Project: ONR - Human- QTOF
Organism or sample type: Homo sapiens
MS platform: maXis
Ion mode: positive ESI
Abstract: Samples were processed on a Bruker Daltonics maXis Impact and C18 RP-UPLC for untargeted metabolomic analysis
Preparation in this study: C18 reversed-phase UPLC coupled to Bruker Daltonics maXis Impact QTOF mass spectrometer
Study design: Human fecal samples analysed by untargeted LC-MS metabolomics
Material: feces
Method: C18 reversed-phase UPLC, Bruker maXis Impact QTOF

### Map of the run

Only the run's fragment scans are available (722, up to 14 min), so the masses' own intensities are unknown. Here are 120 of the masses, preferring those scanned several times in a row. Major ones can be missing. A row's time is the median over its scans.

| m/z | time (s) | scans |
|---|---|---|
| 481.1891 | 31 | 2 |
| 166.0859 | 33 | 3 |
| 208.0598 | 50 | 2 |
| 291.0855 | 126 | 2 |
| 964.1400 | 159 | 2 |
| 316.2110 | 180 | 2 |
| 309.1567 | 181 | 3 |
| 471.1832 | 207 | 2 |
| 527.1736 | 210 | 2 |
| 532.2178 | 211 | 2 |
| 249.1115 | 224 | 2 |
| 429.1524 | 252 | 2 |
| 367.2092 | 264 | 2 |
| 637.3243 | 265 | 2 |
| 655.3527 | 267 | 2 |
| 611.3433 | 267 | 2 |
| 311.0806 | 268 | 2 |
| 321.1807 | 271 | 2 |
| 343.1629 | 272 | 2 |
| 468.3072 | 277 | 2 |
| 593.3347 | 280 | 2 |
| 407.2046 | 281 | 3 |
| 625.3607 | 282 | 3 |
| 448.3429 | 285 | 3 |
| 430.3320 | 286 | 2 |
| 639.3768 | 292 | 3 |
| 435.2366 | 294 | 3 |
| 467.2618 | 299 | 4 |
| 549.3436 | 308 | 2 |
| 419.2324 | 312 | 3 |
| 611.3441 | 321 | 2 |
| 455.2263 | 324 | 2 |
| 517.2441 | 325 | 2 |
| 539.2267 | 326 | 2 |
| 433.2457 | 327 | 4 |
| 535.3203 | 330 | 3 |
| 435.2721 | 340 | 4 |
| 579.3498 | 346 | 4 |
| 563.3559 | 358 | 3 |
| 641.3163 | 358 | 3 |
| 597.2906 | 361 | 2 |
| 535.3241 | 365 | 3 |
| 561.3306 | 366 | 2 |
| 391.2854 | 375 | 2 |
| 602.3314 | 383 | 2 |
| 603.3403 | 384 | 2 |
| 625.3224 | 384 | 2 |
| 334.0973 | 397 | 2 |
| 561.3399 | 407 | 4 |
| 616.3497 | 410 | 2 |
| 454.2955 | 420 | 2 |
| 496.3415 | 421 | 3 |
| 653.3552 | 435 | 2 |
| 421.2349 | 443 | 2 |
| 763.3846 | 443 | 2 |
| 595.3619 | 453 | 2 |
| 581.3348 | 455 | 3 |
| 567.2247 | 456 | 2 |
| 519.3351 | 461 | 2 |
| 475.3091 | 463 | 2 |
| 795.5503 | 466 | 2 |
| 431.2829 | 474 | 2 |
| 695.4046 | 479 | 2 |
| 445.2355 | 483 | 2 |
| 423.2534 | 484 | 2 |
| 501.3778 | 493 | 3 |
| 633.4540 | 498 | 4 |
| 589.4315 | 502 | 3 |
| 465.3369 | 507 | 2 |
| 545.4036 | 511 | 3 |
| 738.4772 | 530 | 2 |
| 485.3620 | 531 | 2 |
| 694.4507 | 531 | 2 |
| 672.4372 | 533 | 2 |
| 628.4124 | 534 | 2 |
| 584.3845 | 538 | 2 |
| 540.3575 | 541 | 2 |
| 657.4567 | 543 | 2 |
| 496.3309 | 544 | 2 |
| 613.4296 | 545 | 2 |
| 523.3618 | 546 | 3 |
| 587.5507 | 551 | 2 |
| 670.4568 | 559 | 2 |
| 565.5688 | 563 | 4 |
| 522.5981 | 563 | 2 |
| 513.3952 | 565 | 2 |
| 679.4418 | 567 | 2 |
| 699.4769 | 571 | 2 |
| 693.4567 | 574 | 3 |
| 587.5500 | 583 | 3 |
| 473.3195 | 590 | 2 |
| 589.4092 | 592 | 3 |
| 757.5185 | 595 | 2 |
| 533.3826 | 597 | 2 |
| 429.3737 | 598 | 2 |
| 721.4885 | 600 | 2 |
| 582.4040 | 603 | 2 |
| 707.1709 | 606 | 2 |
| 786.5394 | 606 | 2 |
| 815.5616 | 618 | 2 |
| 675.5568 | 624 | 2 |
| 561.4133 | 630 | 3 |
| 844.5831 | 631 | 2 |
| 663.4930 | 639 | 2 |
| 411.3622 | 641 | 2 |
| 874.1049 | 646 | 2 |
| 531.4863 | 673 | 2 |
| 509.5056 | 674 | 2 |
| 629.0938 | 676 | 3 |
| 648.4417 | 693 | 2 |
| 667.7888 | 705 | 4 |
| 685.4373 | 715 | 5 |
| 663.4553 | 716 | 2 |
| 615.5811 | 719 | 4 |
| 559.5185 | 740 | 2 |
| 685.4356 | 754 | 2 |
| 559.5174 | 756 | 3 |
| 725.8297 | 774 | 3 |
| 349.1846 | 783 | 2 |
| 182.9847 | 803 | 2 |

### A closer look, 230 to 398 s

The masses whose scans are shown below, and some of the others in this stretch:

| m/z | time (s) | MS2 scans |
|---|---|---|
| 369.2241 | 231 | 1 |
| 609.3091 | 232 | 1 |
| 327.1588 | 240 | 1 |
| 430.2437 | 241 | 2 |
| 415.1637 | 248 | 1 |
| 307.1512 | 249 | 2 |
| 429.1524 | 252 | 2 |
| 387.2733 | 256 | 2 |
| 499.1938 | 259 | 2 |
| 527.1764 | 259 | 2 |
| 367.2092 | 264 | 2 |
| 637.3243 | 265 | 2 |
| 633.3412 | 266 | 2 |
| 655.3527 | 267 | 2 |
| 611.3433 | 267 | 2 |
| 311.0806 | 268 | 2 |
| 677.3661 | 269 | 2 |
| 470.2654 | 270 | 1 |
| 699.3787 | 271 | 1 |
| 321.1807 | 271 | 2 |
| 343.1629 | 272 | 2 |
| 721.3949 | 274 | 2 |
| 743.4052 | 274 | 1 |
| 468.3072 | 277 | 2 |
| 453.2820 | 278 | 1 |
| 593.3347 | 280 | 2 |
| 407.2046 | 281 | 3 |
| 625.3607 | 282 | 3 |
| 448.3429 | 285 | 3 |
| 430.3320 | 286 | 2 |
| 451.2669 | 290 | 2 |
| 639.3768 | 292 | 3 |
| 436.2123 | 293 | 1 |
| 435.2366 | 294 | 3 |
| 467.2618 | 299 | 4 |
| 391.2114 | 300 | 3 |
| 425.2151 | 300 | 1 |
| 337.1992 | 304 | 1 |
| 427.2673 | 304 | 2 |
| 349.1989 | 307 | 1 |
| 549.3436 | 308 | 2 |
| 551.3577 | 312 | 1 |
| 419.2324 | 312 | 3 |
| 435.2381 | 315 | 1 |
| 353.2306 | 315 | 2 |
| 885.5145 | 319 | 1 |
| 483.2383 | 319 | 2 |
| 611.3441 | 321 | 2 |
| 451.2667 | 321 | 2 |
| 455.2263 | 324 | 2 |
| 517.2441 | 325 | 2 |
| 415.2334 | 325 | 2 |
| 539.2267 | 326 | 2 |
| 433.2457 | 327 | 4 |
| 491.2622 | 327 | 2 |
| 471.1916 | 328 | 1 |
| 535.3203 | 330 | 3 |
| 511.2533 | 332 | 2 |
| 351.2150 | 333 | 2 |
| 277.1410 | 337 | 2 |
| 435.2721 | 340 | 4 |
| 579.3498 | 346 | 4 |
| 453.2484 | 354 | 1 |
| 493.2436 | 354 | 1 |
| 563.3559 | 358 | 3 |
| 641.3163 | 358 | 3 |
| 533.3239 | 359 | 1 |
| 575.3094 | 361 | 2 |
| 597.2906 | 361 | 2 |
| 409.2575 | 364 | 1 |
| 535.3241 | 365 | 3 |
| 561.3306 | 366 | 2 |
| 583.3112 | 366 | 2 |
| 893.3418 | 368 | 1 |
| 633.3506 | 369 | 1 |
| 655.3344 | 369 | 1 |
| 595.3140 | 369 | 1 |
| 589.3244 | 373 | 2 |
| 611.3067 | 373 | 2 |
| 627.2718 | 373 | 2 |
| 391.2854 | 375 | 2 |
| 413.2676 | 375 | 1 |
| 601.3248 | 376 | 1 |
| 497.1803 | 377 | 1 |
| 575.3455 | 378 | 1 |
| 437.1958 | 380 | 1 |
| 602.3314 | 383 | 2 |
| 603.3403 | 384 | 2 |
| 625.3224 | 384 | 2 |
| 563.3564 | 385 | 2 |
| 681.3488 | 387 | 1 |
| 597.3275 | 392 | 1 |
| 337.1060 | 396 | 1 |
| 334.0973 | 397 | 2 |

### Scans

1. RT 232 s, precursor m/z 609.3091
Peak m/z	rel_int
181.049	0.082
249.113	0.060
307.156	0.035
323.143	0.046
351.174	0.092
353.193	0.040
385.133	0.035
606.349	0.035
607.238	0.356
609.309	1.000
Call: Best ion formula, uncertain: C26H50NaO14+. This ion alone may not settle the call.

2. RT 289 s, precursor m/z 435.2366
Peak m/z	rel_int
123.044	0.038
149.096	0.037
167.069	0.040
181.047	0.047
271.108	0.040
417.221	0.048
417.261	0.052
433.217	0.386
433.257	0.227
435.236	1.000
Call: Best ion formula, uncertain: C22H36NaO7+. A better scan would help confirm this.

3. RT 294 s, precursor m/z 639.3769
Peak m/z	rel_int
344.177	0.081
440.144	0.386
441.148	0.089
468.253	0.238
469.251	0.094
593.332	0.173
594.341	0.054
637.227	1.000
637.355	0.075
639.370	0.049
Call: The ion is C35H51N4O7+. A better scan would help confirm this.

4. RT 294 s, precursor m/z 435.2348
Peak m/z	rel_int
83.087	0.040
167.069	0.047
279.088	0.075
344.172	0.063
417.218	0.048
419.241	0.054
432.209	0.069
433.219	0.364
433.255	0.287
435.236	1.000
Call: Best ion formula, uncertain: C22H36NaO7+. A better scan would help confirm this.

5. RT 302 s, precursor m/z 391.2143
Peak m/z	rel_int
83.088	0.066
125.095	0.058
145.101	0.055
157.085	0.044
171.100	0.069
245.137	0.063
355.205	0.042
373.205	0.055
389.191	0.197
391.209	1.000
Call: Best ion formula, uncertain: C20H32NaO6+. A better scan would help confirm this. Confidence 0.67.
Assigned peaks: m/z 391.209 C20H32NaO6+ (precursor); m/z 145.101 C11H13+

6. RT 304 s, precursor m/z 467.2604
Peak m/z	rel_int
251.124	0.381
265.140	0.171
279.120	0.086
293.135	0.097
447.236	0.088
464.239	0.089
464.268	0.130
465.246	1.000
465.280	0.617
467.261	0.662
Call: C23H40NaO8+; most likely C23H40O8 as [M+Na]+. No structure assigned.

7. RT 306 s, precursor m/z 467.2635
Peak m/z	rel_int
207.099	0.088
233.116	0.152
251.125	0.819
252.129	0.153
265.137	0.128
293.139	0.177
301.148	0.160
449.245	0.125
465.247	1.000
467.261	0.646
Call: Best ion formula, uncertain: C23H40NaO8+. A better scan would help confirm this.

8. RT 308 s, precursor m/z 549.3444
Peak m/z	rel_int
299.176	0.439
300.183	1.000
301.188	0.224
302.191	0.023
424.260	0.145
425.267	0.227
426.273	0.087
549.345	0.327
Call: C32H45N4O4+; most likely C32H44N4O4 as [M+H]+. No structure assigned. Confidence 0.89. Class: Tetrapyrroles and derivatives. A better scan would help confirm this.
Assigned peaks: m/z 549.345 C32H45N4O4+ (precursor); m/z 426.273 C25H36N3O3+; m/z 425.267 C27H37O4+; m/z 299.176 C18H23N2O2+

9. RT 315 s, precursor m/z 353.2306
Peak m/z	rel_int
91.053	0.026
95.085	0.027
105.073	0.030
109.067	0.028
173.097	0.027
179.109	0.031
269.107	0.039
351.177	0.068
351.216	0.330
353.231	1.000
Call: The ion is C18H34NaO5+. A better scan would help confirm this.

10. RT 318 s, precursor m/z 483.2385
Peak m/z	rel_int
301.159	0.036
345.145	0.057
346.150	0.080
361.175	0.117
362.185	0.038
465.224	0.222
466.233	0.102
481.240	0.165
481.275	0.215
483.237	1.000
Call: C26H36NaO7+; most likely C26H36O7 as [M+Na]+. No structure assigned. This ion alone may not settle the call. Confidence 0.85.
Assigned peaks: m/z 483.237 C26H36NaO7+ (precursor); m/z 465.224 C26H34NaO6+; m/z 361.175 C22H26NaO3+; m/z 345.145 C23H21O3+; m/z 301.159 C20H22NaO+

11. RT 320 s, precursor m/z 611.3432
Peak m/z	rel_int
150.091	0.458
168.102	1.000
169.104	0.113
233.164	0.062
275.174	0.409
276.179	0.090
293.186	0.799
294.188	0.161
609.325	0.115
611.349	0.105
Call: C33H47N4O7+; most likely C33H46N4O7 as [M+H]+. No structure assigned. Confidence 0.83. Class: Tetrapyrroles and derivatives.
Assigned peaks: m/z 611.349 C33H47N4O7+ (precursor); m/z 168.102 C9H14NO2+; m/z 150.091 C9H12NO+

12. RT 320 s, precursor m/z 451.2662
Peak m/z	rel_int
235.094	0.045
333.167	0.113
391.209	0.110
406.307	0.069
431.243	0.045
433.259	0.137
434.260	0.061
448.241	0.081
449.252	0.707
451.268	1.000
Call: Best ion formula, uncertain: C23H40NaO7+. A better scan would help confirm this.

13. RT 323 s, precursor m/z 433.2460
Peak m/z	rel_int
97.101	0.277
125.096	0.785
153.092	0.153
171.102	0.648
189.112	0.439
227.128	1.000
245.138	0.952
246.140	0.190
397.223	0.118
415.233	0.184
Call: Best ion formula, uncertain: C21H37O9+.
Assigned peaks: m/z 415.233 C21H35O8+; m/z 397.223 C21H33O7+; m/z 245.138 C12H21O5+; m/z 227.128 C12H19O4+; m/z 189.112 C9H17O4+; m/z 171.102 C9H15O3+; m/z 153.092 C9H13O2+; m/z 125.096 C8H13O+; m/z 97.101 C7H13+

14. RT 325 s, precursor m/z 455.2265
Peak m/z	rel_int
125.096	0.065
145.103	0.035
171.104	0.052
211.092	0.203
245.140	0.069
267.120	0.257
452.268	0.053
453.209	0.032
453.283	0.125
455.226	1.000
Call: Best ion formula, uncertain: C21H36NaO9+. A better scan would help confirm this. Confidence 0.89.
Assigned peaks: m/z 455.226 C21H36NaO9+ (precursor); m/z 267.120 C12H20NaO5+; m/z 245.140 C12H21O5+; m/z 211.092 C9H16NaO4+; m/z 171.104 C9H15O3+; m/z 125.096 C8H13O+

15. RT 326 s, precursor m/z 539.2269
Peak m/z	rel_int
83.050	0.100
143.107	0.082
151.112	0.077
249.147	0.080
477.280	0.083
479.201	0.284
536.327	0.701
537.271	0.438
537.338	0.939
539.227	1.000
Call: The ion is C28H36NaO9+. A better scan would help confirm this.

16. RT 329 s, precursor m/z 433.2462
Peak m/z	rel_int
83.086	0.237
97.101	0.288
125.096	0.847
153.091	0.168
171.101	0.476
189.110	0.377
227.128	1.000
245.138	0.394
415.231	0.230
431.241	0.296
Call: Best ion formula, uncertain: C21H37O9+.
Assigned peaks: m/z 415.231 C21H35O8+; m/z 245.138 C12H21O5+; m/z 227.128 C12H19O4+; m/z 189.110 C9H17O4+; m/z 171.101 C9H15O3+; m/z 153.091 C9H13O2+; m/z 125.096 C8H13O+; m/z 97.101 C7H13+; m/z 83.086 C6H11+

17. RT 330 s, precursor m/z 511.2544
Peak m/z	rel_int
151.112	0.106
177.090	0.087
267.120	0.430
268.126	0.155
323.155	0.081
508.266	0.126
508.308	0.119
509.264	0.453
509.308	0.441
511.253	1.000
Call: Best ion formula, uncertain: C24H40NaO10+. A better scan would help confirm this. Confidence 0.71.
Assigned peaks: m/z 511.253 C24H40NaO10+ (precursor); m/z 151.112 C10H15O+

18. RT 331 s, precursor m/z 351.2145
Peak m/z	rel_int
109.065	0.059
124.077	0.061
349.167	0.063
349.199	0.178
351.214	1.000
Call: Best ion formula, uncertain: C20H31O5+. A better scan would help confirm this.

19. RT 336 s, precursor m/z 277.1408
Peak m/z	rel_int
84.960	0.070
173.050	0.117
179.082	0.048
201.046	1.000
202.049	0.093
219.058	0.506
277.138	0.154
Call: The ion is C14H22NaO4+. This ion alone may not settle the call. Some main peaks are unassigned, so the spectrum may be mixed.

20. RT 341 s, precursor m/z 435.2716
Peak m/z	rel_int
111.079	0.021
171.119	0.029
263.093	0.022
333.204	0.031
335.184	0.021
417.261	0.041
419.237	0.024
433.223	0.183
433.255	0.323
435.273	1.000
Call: Best ion formula, uncertain: C23H40NaO6+. A better scan would help confirm this.

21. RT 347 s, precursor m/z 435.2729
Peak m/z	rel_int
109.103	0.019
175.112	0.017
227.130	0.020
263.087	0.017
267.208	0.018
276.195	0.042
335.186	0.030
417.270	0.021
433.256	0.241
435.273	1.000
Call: Best ion formula, uncertain: C23H40NaO6+. A better scan would help confirm this.

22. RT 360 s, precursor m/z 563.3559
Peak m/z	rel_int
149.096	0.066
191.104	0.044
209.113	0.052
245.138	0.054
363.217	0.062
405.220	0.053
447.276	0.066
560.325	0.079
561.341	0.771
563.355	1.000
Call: Best ion formula, uncertain: C30H52NaO8+.

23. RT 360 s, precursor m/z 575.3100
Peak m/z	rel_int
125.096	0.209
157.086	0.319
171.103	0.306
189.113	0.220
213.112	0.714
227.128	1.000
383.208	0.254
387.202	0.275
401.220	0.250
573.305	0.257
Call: Best ion formula, uncertain: C28H47O12+.
Assigned peaks: m/z 401.220 C20H33O8+; m/z 387.202 C19H31O8+; m/z 383.208 C20H31O7+; m/z 227.128 C12H19O4+; m/z 213.112 C11H17O4+; m/z 189.113 C9H17O4+; m/z 171.103 C9H15O3+; m/z 157.086 C8H13O3+; m/z 125.096 C8H13O+

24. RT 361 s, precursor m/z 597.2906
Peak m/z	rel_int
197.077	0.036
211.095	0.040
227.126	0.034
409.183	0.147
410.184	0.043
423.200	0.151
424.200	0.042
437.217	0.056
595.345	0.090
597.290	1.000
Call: Best ion formula, uncertain: C28H46NaO12+.
Assigned peaks: m/z 597.290 C28H46NaO12+ (precursor); m/z 197.077 C8H14NaO4+

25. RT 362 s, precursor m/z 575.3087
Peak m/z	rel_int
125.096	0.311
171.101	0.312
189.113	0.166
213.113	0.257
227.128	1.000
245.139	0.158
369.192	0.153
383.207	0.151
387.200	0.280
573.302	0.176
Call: Best ion formula, uncertain: C28H47O12+.
Assigned peaks: m/z 387.200 C19H31O8+; m/z 383.207 C20H31O7+; m/z 369.192 C19H29O7+; m/z 245.139 C12H21O5+; m/z 227.128 C12H19O4+; m/z 213.113 C11H17O4+; m/z 189.113 C9H17O4+; m/z 171.101 C9H15O3+; m/z 125.096 C8H13O+

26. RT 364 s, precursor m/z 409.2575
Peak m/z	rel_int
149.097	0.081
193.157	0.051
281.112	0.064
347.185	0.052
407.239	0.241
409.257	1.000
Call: Best ion formula, uncertain: C21H38NaO6+. A better scan would help confirm this.

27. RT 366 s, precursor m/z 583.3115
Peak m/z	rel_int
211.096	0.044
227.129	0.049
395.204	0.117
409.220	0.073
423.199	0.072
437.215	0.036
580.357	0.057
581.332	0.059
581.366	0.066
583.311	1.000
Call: Best ion formula, uncertain: C28H48NaO11+.
Assigned peaks: m/z 583.311 C28H48NaO11+ (precursor); m/z 437.215 C21H34NaO8+; m/z 423.199 C20H32NaO8+; m/z 227.129 C12H19O4+

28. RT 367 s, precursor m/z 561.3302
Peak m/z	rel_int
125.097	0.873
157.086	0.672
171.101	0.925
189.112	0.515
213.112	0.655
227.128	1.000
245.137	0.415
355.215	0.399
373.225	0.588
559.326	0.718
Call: Best ion formula, uncertain: C28H49O11+.
Assigned peaks: m/z 373.225 C19H33O7+; m/z 355.215 C19H31O6+; m/z 245.137 C12H21O5+; m/z 227.128 C12H19O4+; m/z 213.112 C11H17O4+; m/z 189.112 C9H17O4+; m/z 171.101 C9H15O3+; m/z 157.086 C8H13O3+; m/z 125.097 C8H13O+

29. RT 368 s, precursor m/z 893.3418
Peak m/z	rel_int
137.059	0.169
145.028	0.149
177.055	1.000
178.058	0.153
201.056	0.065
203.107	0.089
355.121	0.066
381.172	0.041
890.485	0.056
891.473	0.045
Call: C50H53O15+; most likely C50H52O15 as [M+H]+. No structure assigned. Confidence 0.80.
Assigned peaks: m/z 203.107 C13H15O2+; m/z 201.056 C12H9O3+; m/z 177.055 C10H9O3+; m/z 145.028 C9H5O2+; m/z 137.059 C8H9O2+

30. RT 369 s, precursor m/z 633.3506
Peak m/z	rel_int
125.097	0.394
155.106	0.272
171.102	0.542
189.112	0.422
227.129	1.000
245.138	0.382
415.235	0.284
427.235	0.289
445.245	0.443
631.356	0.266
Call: Best ion formula, uncertain: C31H53O13+. A better scan would help confirm this. Confidence 0.71.
Assigned peaks: m/z 445.245 C22H37O9+; m/z 427.235 C22H35O8+; m/z 415.235 C21H35O8+; m/z 245.138 C12H21O5+; m/z 227.129 C12H19O4+; m/z 189.112 C9H17O4+; m/z 171.102 C9H15O3+; m/z 155.106 C9H15O2+; m/z 125.097 C8H13O+

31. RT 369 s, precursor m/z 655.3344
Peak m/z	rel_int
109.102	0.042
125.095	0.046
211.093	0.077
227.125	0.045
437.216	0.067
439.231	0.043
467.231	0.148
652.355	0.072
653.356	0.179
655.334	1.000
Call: Best ion formula, uncertain: C31H52NaO13+. Confidence 0.56.
Assigned peaks: m/z 655.334 C31H52NaO13+ (precursor); m/z 227.125 C10H20NaO4+; m/z 211.093 C9H16NaO4+; m/z 109.102 C8H13+

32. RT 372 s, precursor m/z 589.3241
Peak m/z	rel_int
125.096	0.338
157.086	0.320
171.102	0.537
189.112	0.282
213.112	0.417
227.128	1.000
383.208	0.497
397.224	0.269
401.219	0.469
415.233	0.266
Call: Best ion formula, uncertain: C29H49O12+.
Assigned peaks: m/z 415.233 C21H35O8+; m/z 401.219 C20H33O8+; m/z 397.224 C21H33O7+; m/z 383.208 C20H31O7+; m/z 227.128 C12H19O4+; m/z 213.112 C11H17O4+; m/z 189.112 C9H17O4+; m/z 171.102 C9H15O3+; m/z 157.086 C8H13O3+; m/z 125.096 C8H13O+

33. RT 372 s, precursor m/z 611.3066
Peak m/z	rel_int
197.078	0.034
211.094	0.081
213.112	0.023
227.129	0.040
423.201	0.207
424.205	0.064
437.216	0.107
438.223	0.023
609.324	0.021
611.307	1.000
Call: Best ion formula, uncertain: C29H48NaO12+.
Assigned peaks: m/z 611.307 C29H48NaO12+ (precursor); m/z 227.129 C12H19O4+; m/z 211.094 C9H16NaO4+; m/z 197.078 C8H14NaO4+

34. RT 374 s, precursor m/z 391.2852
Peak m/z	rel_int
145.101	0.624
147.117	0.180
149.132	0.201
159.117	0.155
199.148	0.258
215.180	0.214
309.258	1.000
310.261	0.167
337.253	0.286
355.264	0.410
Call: [M+H]+ of C24H38O4; best candidate, uncertain: 12-Ketolithocholic acid, CC(CCC(=O)O)C1CCC2C3CCC4CC(O)CCC4(C)C3CC(=O)C12C. Confidence 0.56. Class: Steroids and steroid derivatives.
Assigned peaks: m/z 355.264 C24H35O2+; m/z 337.253 C24H33O+; m/z 309.258 C23H33+; m/z 215.180 C16H23+; m/z 199.148 C15H19+; m/z 159.117 C12H15+; m/z 149.132 C11H17+; m/z 147.117 C11H15+; m/z 145.101 C11H13+
Chance of each structure for C24H38O4 [M+H]+: 12-Ketolithocholic acid, CC(CCC(=O)O)C1CCC2C3CCC4CC(O)CCC4(C)C3CC(=O)C12C (56%); CC(CC(O)C(=O)O)C1CCC2C3CCC4CCCCC4(C)C3CC(=O)C12C (5%); 7beta-Hydroxy-12-oxo-5beta-cholan-24-oic Acid, CC(CCC(=O)O)C1CCC2C3C(O)CC4CCCCC4(C)C3CC(=O)C12C (4%); other (35%)

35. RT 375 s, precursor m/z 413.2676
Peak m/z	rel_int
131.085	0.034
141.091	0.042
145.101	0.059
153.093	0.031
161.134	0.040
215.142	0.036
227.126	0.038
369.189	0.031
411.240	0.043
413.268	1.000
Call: Elutes with scan 34, and the two masses fit one molecule, C24H38O4, as [M+H]+ there and [M+Na]+ here. [M+Na]+ of C24H38O4; best candidate, uncertain: 12-Ketolithocholic acid, CC(CCC(=O)O)C1CCC2C3CCC4CC(O)CCC4(C)C3CC(=O)C12C. Confidence 0.52. Class: Steroids and steroid derivatives. This ion alone may not settle the call.
Assigned peaks: m/z 413.268 C24H38NaO4+ (precursor); m/z 161.134 C12H17+; m/z 153.093 C9H13O2+; m/z 141.091 C8H13O2+

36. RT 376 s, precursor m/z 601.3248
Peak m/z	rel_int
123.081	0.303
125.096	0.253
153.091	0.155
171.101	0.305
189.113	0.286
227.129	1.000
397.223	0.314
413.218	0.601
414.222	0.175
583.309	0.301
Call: C30H49O12+; most likely C30H48O12 as [M+H]+. No structure assigned. A better scan would help confirm this. Confidence 0.82.
Assigned peaks: m/z 583.309 C30H47O11+; m/z 413.218 C21H33O8+; m/z 397.223 C21H33O7+; m/z 227.129 C12H19O4+; m/z 189.113 C9H17O4+; m/z 171.101 C9H15O3+; m/z 153.091 C9H13O2+; m/z 125.096 C8H13O+; m/z 123.081 C8H11O+

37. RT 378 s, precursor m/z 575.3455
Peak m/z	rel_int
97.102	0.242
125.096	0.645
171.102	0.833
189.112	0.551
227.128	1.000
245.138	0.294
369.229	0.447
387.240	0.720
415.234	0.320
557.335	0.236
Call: Best ion formula, uncertain: C29H51O11+.
Assigned peaks: m/z 557.335 C29H49O10+; m/z 415.234 C21H35O8+; m/z 387.240 C20H35O7+; m/z 369.229 C20H33O6+; m/z 245.138 C12H21O5+; m/z 227.128 C12H19O4+; m/z 189.112 C9H17O4+; m/z 171.102 C9H15O3+; m/z 125.096 C8H13O+; m/z 97.102 C7H13+

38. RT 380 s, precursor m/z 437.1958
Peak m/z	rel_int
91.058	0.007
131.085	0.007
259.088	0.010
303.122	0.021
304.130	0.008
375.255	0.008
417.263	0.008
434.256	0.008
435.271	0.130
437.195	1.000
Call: Best ion formula, uncertain: C24H30NaO6+. A better scan would help confirm this.

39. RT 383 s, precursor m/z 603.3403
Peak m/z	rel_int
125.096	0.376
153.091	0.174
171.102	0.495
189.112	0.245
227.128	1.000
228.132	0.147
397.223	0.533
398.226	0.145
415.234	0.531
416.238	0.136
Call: Best ion formula, uncertain: C30H51O12+.
Assigned peaks: m/z 415.234 C21H35O8+; m/z 397.223 C21H33O7+; m/z 227.128 C12H19O4+; m/z 189.112 C9H17O4+; m/z 171.102 C9H15O3+; m/z 153.091 C9H13O2+; m/z 125.096 C8H13O+

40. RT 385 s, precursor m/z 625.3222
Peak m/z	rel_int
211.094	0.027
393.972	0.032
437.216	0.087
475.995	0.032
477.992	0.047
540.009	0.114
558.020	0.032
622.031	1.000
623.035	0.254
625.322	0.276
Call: Best ion formula, uncertain: C30H50NaO12+. A better scan would help confirm this. Some main peaks are unassigned, so the spectrum may be mixed.

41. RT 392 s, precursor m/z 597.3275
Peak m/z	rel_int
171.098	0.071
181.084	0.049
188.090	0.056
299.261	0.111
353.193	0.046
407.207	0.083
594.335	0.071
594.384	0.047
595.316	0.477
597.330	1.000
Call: Best ion formula, uncertain: C29H50NaO11+. This ion alone may not settle the call.

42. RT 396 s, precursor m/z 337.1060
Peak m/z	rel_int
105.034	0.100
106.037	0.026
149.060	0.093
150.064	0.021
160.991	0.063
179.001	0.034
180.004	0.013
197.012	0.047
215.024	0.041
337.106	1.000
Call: Likely Diethylene glycol dibenzoate, O=C(OCCOCCOC(=O)c1ccccc1)c1ccccc1 (C18H18O5, [M+Na]+).

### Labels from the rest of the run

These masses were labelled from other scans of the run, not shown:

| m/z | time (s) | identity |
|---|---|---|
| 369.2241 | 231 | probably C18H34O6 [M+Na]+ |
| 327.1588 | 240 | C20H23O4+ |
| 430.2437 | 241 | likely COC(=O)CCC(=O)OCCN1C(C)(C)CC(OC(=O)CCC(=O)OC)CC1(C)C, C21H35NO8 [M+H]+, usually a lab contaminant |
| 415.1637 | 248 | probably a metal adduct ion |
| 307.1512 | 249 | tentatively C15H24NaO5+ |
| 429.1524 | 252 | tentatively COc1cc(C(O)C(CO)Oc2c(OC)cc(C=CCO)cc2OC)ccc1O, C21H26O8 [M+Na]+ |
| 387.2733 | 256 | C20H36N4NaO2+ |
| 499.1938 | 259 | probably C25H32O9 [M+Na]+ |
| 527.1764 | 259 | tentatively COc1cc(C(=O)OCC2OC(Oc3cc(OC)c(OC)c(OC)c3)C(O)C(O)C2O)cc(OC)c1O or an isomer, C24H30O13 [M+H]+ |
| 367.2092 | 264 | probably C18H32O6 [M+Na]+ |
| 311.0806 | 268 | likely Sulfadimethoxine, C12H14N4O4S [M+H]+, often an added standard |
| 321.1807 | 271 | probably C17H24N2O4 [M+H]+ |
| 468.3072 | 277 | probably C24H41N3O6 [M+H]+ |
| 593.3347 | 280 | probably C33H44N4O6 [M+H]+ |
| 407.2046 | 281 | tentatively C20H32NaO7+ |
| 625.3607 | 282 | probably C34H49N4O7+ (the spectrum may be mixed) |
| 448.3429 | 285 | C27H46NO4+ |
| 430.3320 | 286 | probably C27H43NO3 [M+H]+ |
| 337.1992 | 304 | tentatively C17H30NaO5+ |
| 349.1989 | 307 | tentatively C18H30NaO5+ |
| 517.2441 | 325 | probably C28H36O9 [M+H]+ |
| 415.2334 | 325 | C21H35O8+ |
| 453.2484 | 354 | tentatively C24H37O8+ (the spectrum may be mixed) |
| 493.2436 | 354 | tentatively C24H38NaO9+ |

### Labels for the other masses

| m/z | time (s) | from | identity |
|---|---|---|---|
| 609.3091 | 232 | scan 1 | tentatively C26H50NaO14+ |
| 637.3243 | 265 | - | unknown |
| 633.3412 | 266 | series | likely a PEG-type polymer or detergent, in a series 44.026 Da apart in neutral mass |
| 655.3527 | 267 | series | likely a PEG-type polymer or detergent, in a series 44.026 Da apart in neutral mass |
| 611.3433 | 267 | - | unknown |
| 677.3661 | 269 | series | likely a PEG-type polymer or detergent, in a series 44.026 Da apart in neutral mass |
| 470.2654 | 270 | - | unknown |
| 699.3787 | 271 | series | likely a PEG-type polymer or detergent, in a series 44.026 Da apart in neutral mass |
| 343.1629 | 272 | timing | probably [M+Na]+ of the molecule that gives 321.1807 (C17H24N2O4) |
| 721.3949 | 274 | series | likely a PEG-type polymer or detergent, in a series 44.026 Da apart in neutral mass |
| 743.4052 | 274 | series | likely a PEG-type polymer or detergent, in a series 44.026 Da apart in neutral mass |
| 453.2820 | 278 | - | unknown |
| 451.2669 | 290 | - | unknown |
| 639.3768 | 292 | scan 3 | probably C35H51N4O7+ |
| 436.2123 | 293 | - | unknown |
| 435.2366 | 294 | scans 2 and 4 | tentatively C22H36NaO7+ |
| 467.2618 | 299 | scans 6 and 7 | probably C23H40O8 [M+Na]+ |
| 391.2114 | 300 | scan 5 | tentatively C20H32NaO6+ |
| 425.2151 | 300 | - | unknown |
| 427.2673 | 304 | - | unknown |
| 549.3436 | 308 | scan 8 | probably C32H44N4O4 [M+H]+ |
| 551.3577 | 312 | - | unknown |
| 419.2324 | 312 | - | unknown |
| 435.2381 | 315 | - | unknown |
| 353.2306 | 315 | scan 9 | probably C18H34NaO5+ |
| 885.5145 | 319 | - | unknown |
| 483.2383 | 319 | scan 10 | probably C26H36O7 [M+Na]+ |
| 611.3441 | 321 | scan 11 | probably C33H46N4O7 [M+H]+ |
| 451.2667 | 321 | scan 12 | tentatively C23H40NaO7+ |
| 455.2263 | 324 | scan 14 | tentatively C21H36NaO9+ |
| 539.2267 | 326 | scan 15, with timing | probably [M+Na]+ of the molecule that gives 517.2441 (C28H36O9) |
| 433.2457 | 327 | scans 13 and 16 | tentatively C21H37O9+ |
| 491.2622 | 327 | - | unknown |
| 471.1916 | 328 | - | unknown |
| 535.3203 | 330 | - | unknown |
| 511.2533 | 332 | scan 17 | tentatively C24H40NaO10+ |
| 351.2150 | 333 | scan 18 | tentatively C20H31O5+ |
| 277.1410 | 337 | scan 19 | probably C14H22NaO4+ (the spectrum may be mixed) |
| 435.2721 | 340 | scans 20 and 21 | tentatively C23H40NaO6+ |
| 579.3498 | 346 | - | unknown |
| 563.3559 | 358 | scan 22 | tentatively C30H52NaO8+ |
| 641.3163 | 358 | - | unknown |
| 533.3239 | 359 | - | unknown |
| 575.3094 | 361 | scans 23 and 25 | tentatively C28H47O12+ |
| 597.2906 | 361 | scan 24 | tentatively C28H46NaO12+ |
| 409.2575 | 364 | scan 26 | tentatively C21H38NaO6+ |
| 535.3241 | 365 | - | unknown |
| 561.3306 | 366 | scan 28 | tentatively C28H49O11+ |
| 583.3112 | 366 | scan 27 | tentatively C28H48NaO11+ |
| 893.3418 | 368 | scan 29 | probably C50H52O15 [M+H]+ |
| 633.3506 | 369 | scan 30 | tentatively C31H53O13+ |
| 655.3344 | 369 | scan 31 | tentatively C31H52NaO13+ |
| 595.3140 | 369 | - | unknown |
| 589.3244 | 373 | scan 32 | tentatively C29H49O12+ |
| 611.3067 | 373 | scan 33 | tentatively C29H48NaO12+ |
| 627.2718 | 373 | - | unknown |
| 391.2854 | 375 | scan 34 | tentatively 12-Ketolithocholic acid, C24H38O4 [M+H]+ |
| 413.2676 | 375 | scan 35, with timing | probably [M+Na]+ of the molecule that gives 391.2854 (tentatively 12-Ketolithocholic acid) |
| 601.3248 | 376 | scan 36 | probably C30H48O12 [M+H]+ |
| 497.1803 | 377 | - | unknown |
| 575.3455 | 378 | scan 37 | tentatively C29H51O11+ |
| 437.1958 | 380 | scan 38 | tentatively C24H30NaO6+ |
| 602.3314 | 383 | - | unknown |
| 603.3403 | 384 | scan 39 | tentatively C30H51O12+ |
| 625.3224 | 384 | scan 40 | tentatively C30H50NaO12+ (the spectrum may be mixed) |
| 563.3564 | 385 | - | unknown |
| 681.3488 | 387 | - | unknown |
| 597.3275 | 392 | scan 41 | tentatively C29H50NaO11+ |
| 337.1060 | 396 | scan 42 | likely Diethylene glycol dibenzoate, C18H18O5 [M+Na]+, usually a lab contaminant |
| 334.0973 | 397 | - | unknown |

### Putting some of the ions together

- At 271 s, 2 masses probably come from one molecule, C17H24N2O4: 321.1807 [M+H]+ and 343.1629 [M+Na]+.
- At 325 s, 2 masses probably come from one molecule, C28H36O9: 517.2441 [M+H]+ and 539.2267 [M+Na]+.
- At 375 s, 2 masses probably come from one molecule, tentatively 12-Ketolithocholic acid (C24H38O4): 391.2854 [M+H]+ and 413.2676 [M+Na]+.